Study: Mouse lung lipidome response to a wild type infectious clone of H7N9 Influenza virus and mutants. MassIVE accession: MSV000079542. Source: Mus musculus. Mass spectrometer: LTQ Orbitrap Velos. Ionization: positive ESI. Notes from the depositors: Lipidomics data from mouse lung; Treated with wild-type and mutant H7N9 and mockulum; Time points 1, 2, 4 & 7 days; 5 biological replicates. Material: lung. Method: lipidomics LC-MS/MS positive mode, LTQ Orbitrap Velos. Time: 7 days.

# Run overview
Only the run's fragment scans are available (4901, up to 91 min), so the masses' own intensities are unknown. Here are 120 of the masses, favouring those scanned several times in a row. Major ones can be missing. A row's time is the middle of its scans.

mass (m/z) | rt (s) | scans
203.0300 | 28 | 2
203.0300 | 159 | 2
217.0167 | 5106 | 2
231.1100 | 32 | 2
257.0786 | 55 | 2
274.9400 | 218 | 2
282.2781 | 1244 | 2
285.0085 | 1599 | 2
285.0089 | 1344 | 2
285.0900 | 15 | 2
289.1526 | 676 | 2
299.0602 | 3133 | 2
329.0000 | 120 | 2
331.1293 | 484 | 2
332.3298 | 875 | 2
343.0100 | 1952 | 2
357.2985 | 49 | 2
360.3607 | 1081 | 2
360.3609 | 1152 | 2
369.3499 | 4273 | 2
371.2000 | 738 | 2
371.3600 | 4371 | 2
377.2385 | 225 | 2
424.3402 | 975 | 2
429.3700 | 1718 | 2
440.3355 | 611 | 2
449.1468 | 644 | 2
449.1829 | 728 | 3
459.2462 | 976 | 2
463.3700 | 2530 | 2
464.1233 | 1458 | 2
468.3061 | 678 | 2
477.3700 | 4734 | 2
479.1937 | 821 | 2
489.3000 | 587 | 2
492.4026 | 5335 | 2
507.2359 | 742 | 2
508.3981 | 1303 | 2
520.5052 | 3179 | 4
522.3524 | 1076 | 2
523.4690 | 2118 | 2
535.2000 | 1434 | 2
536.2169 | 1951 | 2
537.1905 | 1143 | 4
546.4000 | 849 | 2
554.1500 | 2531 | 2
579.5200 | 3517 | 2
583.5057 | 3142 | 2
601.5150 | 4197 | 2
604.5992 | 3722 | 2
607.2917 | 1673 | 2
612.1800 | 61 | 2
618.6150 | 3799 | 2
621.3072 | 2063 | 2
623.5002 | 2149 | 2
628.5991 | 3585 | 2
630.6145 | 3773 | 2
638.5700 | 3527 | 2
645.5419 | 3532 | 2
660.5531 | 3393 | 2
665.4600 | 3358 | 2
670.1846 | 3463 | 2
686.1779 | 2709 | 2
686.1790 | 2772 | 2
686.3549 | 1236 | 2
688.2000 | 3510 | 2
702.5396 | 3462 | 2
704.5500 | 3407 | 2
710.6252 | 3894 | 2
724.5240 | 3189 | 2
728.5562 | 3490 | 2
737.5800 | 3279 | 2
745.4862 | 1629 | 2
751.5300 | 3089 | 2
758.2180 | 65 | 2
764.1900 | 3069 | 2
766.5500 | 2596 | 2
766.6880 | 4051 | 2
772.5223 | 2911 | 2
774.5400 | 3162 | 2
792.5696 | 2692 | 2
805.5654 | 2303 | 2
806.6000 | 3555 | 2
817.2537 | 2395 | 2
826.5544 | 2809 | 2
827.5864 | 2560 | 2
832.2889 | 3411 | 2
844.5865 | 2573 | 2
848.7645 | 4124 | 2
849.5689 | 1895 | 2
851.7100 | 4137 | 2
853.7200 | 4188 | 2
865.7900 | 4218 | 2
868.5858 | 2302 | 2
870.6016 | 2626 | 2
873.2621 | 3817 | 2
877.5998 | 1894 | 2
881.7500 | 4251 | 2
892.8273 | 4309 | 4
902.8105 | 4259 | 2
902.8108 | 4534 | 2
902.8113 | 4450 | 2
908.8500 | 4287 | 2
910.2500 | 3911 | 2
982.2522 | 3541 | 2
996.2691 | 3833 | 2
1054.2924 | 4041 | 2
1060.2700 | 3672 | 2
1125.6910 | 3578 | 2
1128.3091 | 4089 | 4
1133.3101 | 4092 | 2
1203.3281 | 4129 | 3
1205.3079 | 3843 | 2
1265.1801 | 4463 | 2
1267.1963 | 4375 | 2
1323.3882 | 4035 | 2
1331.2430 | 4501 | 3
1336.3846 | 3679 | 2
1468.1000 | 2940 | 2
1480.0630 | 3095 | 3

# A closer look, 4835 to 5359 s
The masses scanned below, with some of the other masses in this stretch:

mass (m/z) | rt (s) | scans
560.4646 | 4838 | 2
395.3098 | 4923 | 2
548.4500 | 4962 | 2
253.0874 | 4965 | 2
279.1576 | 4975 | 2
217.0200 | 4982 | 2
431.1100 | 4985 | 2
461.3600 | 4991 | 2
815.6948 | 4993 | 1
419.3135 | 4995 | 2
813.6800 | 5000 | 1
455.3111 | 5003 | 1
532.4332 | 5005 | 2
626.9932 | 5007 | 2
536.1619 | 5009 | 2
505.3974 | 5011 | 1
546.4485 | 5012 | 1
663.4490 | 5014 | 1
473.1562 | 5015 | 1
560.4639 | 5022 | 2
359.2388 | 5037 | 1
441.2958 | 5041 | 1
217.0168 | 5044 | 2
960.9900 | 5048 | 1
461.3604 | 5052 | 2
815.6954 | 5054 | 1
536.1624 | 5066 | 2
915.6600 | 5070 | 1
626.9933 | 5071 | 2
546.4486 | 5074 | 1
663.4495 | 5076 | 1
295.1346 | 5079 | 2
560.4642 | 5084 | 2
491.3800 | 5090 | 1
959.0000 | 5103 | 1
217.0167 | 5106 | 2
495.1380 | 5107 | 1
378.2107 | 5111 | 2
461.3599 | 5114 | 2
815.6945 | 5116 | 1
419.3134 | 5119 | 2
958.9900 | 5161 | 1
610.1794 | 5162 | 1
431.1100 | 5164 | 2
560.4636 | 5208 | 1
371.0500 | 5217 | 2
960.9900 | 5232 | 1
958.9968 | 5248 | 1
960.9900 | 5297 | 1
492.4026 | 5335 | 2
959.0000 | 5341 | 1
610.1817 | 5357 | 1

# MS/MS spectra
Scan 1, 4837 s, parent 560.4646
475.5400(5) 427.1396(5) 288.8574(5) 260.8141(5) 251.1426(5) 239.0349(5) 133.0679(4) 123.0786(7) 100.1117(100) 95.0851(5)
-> Best ion formula, uncertain: C35H62NO4+. This scan alone may not settle the call.
Fragment ions: 251.1426 C18H19O+; 100.1117 C6H14N+; 95.0851 C7H11+

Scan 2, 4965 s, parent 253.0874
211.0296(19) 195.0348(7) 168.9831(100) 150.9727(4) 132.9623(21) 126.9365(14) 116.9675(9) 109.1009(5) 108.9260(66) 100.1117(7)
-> Small ions: 109.1009 C8H13+.

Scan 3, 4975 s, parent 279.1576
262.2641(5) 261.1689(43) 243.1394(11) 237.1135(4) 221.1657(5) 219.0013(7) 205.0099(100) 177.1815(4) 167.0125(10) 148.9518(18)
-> Ion formula C16H23O4+; adduct and structure open. This scan alone may not settle the call. Much of the strong signal is not assigned to this ion.

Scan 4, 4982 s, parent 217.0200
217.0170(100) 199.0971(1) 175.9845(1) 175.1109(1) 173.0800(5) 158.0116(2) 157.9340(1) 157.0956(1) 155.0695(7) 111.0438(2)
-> No confident match or formula.

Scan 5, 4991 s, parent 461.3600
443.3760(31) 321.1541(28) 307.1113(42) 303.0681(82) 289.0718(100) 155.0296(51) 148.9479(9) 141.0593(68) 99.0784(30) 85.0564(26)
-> Ion formula C29H49O4+; adduct and structure open. This scan alone may not settle the call. Much of the strong signal is not assigned to this ion.

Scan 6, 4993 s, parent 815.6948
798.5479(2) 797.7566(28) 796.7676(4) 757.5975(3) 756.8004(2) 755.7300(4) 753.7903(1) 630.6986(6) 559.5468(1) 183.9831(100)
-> Best ion formula, uncertain: C47H96N2O6P+. This scan alone may not settle the call. Much of the strong signal is not assigned to this ion.

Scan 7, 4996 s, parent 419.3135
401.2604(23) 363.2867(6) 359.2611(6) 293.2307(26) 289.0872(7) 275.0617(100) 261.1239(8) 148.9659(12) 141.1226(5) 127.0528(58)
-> Best ion formula, uncertain: C26H43O4+. Much of the strong signal is not assigned to this ion.

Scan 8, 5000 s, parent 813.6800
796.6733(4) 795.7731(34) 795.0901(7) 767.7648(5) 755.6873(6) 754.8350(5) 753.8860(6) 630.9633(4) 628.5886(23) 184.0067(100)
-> Best ion formula, uncertain: C47H94N2O6P+.

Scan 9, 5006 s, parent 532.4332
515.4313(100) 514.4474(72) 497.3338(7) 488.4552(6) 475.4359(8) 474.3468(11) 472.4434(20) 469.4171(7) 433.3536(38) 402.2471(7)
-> Best ion formula, uncertain: C33H58NO4+.
Fragment ions: 515.4313 C33H57NO3+•; 433.3536 C27H47NO3+•
Candidates for C33H54O4 [M+NH4]+, with the chance of each: CCC(C)CC(=O)OC1CCC2(C)C(CCC3C2CCC2(C)C3CC3OC4(CCC(C)CO4)C(C)C32)C1 0.05; CCCCCC(=O)OC1CCC2(C)C(CCC3C2CCC2(C)C3CC3OC4(CCC(C)CO4)C(C)C32)C1 0.05; other 0.90

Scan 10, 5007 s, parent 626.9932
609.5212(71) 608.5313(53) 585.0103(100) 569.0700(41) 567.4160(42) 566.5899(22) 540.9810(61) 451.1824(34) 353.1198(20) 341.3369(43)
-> Likely inorganic or metal-containing ion. This scan alone may not settle the call.

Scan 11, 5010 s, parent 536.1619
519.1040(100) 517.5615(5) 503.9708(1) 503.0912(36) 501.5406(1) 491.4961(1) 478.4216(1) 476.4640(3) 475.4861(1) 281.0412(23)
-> Likely siloxane background ion. This scan alone may not settle the call.

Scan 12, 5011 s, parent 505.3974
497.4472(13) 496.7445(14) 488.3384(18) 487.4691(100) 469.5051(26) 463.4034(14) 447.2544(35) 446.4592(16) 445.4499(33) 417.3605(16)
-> Best ion formula, uncertain: C30H53N2O4+. This scan alone may not settle the call. Much of the strong signal is not assigned to this ion.

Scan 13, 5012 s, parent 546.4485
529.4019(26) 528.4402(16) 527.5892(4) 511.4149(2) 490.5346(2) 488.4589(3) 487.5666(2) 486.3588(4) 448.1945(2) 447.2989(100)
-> Best ion formula, uncertain: C34H60NO4+. Much of the strong signal is not assigned to this ion.

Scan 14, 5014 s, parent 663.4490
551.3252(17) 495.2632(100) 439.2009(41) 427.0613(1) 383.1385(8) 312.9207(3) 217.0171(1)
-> Likely Tris(2,4-di-tert-butylphenyl)phosphate, CC(C)(C)c1ccc(OP(=O)(Oc2ccc(C(C)(C)C)cc2C(C)(C)C)Oc2ccc(C(C)(C)C)cc2C(C)(C)C)c(C(C)(C)C)c1 or a close isomer (C42H63O4P, [M+H]+). Class: Organic phosphoric acids and derivatives.
Fragment ions: 551.3252 C34H48O4P+; 495.2632 C30H40O4P+; 439.2009 C26H32O4P+; 383.1385 C22H24O4P+
Candidates for C42H63O4P [M+H]+, with the chance of each: Tris(2,4-di-tert-butylphenyl)phosphate, CC(C)(C)c1ccc(OP(=O)(Oc2ccc(C(C)(C)C)cc2C(C)(C)C)Oc2ccc(C(C)(C)C)cc2C(C)(C)C)c(C(C)(C)C)c1 0.43; tris(3,5-ditert-butylphenyl) phosphate, CC(C)(C)c1cc(OP(=O)(Oc2cc(C(C)(C)C)cc(C(C)(C)C)c2)Oc2cc(C(C)(C)C)cc(C(C)(C)C)c2)cc(C(C)(C)C)c1 0.03; other 0.54

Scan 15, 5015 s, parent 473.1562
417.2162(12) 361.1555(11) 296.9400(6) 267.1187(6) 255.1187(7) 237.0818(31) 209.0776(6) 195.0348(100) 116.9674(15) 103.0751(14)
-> Small ions: 103.0751 C5H11O2+.

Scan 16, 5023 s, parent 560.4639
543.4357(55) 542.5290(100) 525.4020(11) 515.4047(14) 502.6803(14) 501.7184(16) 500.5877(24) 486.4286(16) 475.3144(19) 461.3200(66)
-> Best ion formula, uncertain: C35H62NO4+. This scan alone may not settle the call.

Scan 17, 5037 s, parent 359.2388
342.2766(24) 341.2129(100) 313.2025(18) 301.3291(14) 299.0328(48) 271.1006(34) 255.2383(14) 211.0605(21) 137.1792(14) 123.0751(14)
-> Unknown.

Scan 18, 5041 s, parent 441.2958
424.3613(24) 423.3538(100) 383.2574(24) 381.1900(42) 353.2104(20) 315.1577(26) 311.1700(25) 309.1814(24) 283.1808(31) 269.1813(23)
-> Ion formula C26H42NaO4+; adduct and structure open. This ion alone may not settle the call.

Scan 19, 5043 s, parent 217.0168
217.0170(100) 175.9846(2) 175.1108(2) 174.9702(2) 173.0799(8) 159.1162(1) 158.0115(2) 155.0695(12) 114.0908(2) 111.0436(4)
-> Neutral losses: C3H6 to 174.9702. Small ions: 111.0436 C6H7O2+.

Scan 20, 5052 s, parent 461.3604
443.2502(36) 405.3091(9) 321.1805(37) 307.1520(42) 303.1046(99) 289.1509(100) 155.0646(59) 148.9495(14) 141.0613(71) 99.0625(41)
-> Ion formula C29H49O4+; adduct and structure open. This scan alone may not settle the call. Much of the strong signal is not assigned to this ion.

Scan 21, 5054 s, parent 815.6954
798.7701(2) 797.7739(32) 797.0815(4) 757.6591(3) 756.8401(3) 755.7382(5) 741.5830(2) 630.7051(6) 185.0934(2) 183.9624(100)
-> Best ion formula, uncertain: C47H96N2O6P+. Much of the strong signal is not assigned to this ion.

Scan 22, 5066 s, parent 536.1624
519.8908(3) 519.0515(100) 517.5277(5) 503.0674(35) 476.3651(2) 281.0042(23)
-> Likely siloxane background ion. This scan alone may not settle the call.

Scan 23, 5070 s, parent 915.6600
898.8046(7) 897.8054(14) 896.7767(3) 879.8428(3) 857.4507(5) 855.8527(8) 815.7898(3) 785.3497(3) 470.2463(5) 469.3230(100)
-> Best ion formula, uncertain: C56H92NaO8+. This scan alone may not settle the call. Much of the strong signal is not assigned to this ion.

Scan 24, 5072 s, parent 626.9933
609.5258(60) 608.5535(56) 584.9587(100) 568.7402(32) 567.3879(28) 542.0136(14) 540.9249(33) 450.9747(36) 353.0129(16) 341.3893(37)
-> Likely inorganic or metal-containing ion. This scan alone may not settle the call.

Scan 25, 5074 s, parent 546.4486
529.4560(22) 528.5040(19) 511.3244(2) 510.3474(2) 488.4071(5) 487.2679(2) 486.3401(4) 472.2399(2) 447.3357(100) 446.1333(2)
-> Best ion formula, uncertain: C34H60NO4+. This scan alone may not settle the call.

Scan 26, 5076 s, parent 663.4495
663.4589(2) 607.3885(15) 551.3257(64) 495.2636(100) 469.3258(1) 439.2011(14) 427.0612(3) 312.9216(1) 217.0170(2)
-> Likely Tris(2,4-di-tert-butylphenyl)phosphate, CC(C)(C)c1ccc(OP(=O)(Oc2ccc(C(C)(C)C)cc2C(C)(C)C)Oc2ccc(C(C)(C)C)cc2C(C)(C)C)c(C(C)(C)C)c1 (C42H63O4P, [M+H]+). Class: Organic phosphoric acids and derivatives.
Fragment ions: 663.4589 C42H64O4P+ (precursor); 607.3885 C38H56O4P+ (loss of C4H8); 551.3257 C34H48O4P+; 495.2636 C30H40O4P+; 439.2011 C26H32O4P+
Candidates for C42H63O4P [M+H]+, with the chance of each: Tris(2,4-di-tert-butylphenyl)phosphate, CC(C)(C)c1ccc(OP(=O)(Oc2ccc(C(C)(C)C)cc2C(C)(C)C)Oc2ccc(C(C)(C)C)cc2C(C)(C)C)c(C(C)(C)C)c1 0.80; tris(3,5-ditert-butylphenyl) phosphate, CC(C)(C)c1cc(OP(=O)(Oc2cc(C(C)(C)C)cc(C(C)(C)C)c2)Oc2cc(C(C)(C)C)cc(C(C)(C)C)c2)cc(C(C)(C)C)c1 0.04; other 0.16

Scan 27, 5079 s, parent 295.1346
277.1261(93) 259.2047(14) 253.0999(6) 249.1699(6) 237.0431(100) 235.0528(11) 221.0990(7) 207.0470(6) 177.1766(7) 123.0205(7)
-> Likely siloxane background ion. This scan alone may not settle the call.

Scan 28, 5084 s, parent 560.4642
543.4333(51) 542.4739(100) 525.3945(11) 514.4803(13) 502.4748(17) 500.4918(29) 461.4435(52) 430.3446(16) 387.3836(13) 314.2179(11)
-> Best ion formula, uncertain: C35H62NO4+. This scan alone may not settle the call.

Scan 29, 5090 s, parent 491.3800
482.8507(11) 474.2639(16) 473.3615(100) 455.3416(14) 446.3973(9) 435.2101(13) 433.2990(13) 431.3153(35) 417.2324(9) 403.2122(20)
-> Best ion formula, uncertain: C29H51N2O4+. This scan alone may not settle the call. Much of the strong signal is not assigned to this ion.

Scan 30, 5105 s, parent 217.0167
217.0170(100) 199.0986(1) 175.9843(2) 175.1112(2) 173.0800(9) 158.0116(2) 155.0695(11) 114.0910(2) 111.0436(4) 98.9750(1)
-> Small ions: 111.0436 C6H7O2+.

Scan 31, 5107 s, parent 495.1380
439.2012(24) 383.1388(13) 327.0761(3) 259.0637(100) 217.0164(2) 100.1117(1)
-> Ranked ion formulas (unconfirmed): C20H28N2NaO9S+, score 0.26.

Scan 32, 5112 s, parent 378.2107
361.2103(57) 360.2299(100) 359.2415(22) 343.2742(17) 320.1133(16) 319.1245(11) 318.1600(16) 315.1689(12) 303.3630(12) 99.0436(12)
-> Small ions: 99.0436 C5H7O2+.

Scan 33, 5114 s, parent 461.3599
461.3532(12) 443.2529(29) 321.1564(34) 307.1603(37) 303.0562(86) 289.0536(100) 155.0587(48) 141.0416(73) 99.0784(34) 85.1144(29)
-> Ion formula C29H49O4+; adduct and structure open. This scan alone may not settle the call. Much of the strong signal is not assigned to this ion.

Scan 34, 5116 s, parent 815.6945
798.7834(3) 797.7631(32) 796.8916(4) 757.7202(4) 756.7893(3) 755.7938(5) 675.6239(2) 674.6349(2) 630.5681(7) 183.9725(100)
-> Best ion formula, uncertain: C47H96N2O6P+. Much of the strong signal is not assigned to this ion.

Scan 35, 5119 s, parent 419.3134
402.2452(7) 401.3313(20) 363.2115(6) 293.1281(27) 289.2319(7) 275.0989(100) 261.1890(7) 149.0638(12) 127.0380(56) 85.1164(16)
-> Best ion formula, uncertain: C26H43O4+. Much of the strong signal is not assigned to this ion.

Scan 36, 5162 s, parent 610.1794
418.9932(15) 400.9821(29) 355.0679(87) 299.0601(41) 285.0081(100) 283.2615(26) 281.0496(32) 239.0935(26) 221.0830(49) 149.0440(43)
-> Small ions: 149.0440 C5H9O5+.

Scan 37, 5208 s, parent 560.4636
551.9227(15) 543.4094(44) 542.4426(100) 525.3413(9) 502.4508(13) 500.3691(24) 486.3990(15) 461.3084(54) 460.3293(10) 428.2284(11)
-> Best ion formula, uncertain: C35H62NO4+. This scan alone may not settle the call. Much of the strong signal is not assigned to this ion.

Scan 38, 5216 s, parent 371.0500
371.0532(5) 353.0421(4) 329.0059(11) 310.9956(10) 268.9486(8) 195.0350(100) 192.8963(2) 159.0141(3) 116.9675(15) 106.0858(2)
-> Ranked ion formulas (unconfirmed): C15H16FN2O4S2+, score 0.36.

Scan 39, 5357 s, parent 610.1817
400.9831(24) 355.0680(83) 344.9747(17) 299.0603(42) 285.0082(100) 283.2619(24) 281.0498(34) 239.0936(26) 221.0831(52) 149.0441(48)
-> Small ions: 149.0441 C5H9O5+.

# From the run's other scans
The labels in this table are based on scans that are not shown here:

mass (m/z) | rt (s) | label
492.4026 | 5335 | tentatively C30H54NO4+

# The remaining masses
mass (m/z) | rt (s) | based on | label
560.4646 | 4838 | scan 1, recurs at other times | tentatively C35H62NO4+ (perhaps background, or a peak's tail)
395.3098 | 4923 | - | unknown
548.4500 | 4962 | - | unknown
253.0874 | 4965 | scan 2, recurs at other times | unknown (perhaps background, or a peak's tail)
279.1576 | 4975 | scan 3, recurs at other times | probably C16H23O4+ (the spectrum may be mixed) (perhaps background, or a peak's tail)
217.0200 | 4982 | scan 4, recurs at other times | unknown (perhaps background, or a peak's tail)
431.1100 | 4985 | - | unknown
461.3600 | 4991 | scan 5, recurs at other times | probably C29H49O4+ (the spectrum may be mixed) (perhaps background, or a peak's tail)
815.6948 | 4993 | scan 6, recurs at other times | tentatively C47H96N2O6P+ (the spectrum may be mixed) (perhaps background, or a peak's tail)
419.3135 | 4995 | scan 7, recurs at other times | tentatively C26H43O4+ (the spectrum may be mixed) (perhaps background, or a peak's tail)
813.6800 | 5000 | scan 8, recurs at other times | tentatively C47H94N2O6P+ (perhaps background, or a peak's tail)
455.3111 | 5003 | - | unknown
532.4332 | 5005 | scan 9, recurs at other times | tentatively C33H58NO4+ (perhaps background, or a peak's tail)
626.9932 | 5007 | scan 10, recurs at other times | probably an inorganic or metal-containing ion (perhaps background, or a peak's tail)
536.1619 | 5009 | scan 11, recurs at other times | probably a siloxane background ion (perhaps background, or a peak's tail)
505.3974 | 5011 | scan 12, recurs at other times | tentatively C30H53N2O4+ (the spectrum may be mixed) (perhaps background, or a peak's tail)
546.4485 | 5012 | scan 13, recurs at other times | tentatively C34H60NO4+ (the spectrum may be mixed) (perhaps background, or a peak's tail)
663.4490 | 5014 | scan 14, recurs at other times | likely Tris(2,4-di-tert-butylphenyl)phosphate or an isomer, C42H63O4P [M+H]+, usually a lab contaminant (perhaps background, or a peak's tail)
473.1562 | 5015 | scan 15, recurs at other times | unknown (perhaps background, or a peak's tail)
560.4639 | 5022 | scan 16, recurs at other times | tentatively C35H62NO4+ (perhaps background, or a peak's tail)
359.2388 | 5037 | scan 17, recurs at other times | unknown (perhaps background, or a peak's tail)
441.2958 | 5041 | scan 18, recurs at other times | probably C26H42NaO4+ (perhaps background, or a peak's tail)
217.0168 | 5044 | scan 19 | unknown
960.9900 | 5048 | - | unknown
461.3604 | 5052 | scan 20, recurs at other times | probably C29H49O4+ (the spectrum may be mixed) (perhaps background, or a peak's tail)
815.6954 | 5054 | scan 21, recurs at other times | tentatively C47H96N2O6P+ (the spectrum may be mixed) (perhaps background, or a peak's tail)
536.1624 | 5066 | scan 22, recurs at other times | probably a siloxane background ion (perhaps background, or a peak's tail)
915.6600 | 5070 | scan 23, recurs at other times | tentatively C56H92NaO8+ (the spectrum may be mixed) (perhaps background, or a peak's tail)
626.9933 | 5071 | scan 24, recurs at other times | probably an inorganic or metal-containing ion (perhaps background, or a peak's tail)
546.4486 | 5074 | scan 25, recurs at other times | tentatively C34H60NO4+ (perhaps background, or a peak's tail)
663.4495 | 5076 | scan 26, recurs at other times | likely Tris(2,4-di-tert-butylphenyl)phosphate, C42H63O4P [M+H]+, usually a lab contaminant (perhaps background, or a peak's tail)
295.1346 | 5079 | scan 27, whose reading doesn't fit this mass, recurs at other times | unknown (perhaps background, or a peak's tail)
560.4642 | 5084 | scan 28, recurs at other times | tentatively C35H62NO4+ (perhaps background, or a peak's tail)
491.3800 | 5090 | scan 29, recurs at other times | tentatively C29H51N2O4+ (the spectrum may be mixed) (perhaps background, or a peak's tail)
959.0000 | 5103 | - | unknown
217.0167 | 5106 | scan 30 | unknown
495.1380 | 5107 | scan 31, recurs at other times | unknown (perhaps background, or a peak's tail)
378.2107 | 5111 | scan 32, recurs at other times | unknown (perhaps background, or a peak's tail)
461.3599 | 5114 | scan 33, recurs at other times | probably C29H49O4+ (the spectrum may be mixed) (perhaps background, or a peak's tail)
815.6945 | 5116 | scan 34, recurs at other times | tentatively C47H96N2O6P+ (the spectrum may be mixed) (perhaps background, or a peak's tail)
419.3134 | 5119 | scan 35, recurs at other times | tentatively C26H43O4+ (the spectrum may be mixed) (perhaps background, or a peak's tail)
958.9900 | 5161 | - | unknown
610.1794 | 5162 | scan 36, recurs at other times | unknown (perhaps background, or a peak's tail)
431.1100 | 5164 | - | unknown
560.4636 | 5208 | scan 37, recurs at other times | tentatively C35H62NO4+ (the spectrum may be mixed) (perhaps background, or a peak's tail)
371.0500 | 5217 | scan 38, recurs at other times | unknown (perhaps background, or a peak's tail)
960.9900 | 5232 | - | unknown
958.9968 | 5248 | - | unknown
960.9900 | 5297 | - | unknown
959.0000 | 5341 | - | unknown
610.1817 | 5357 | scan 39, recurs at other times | unknown (perhaps background, or a peak's tail)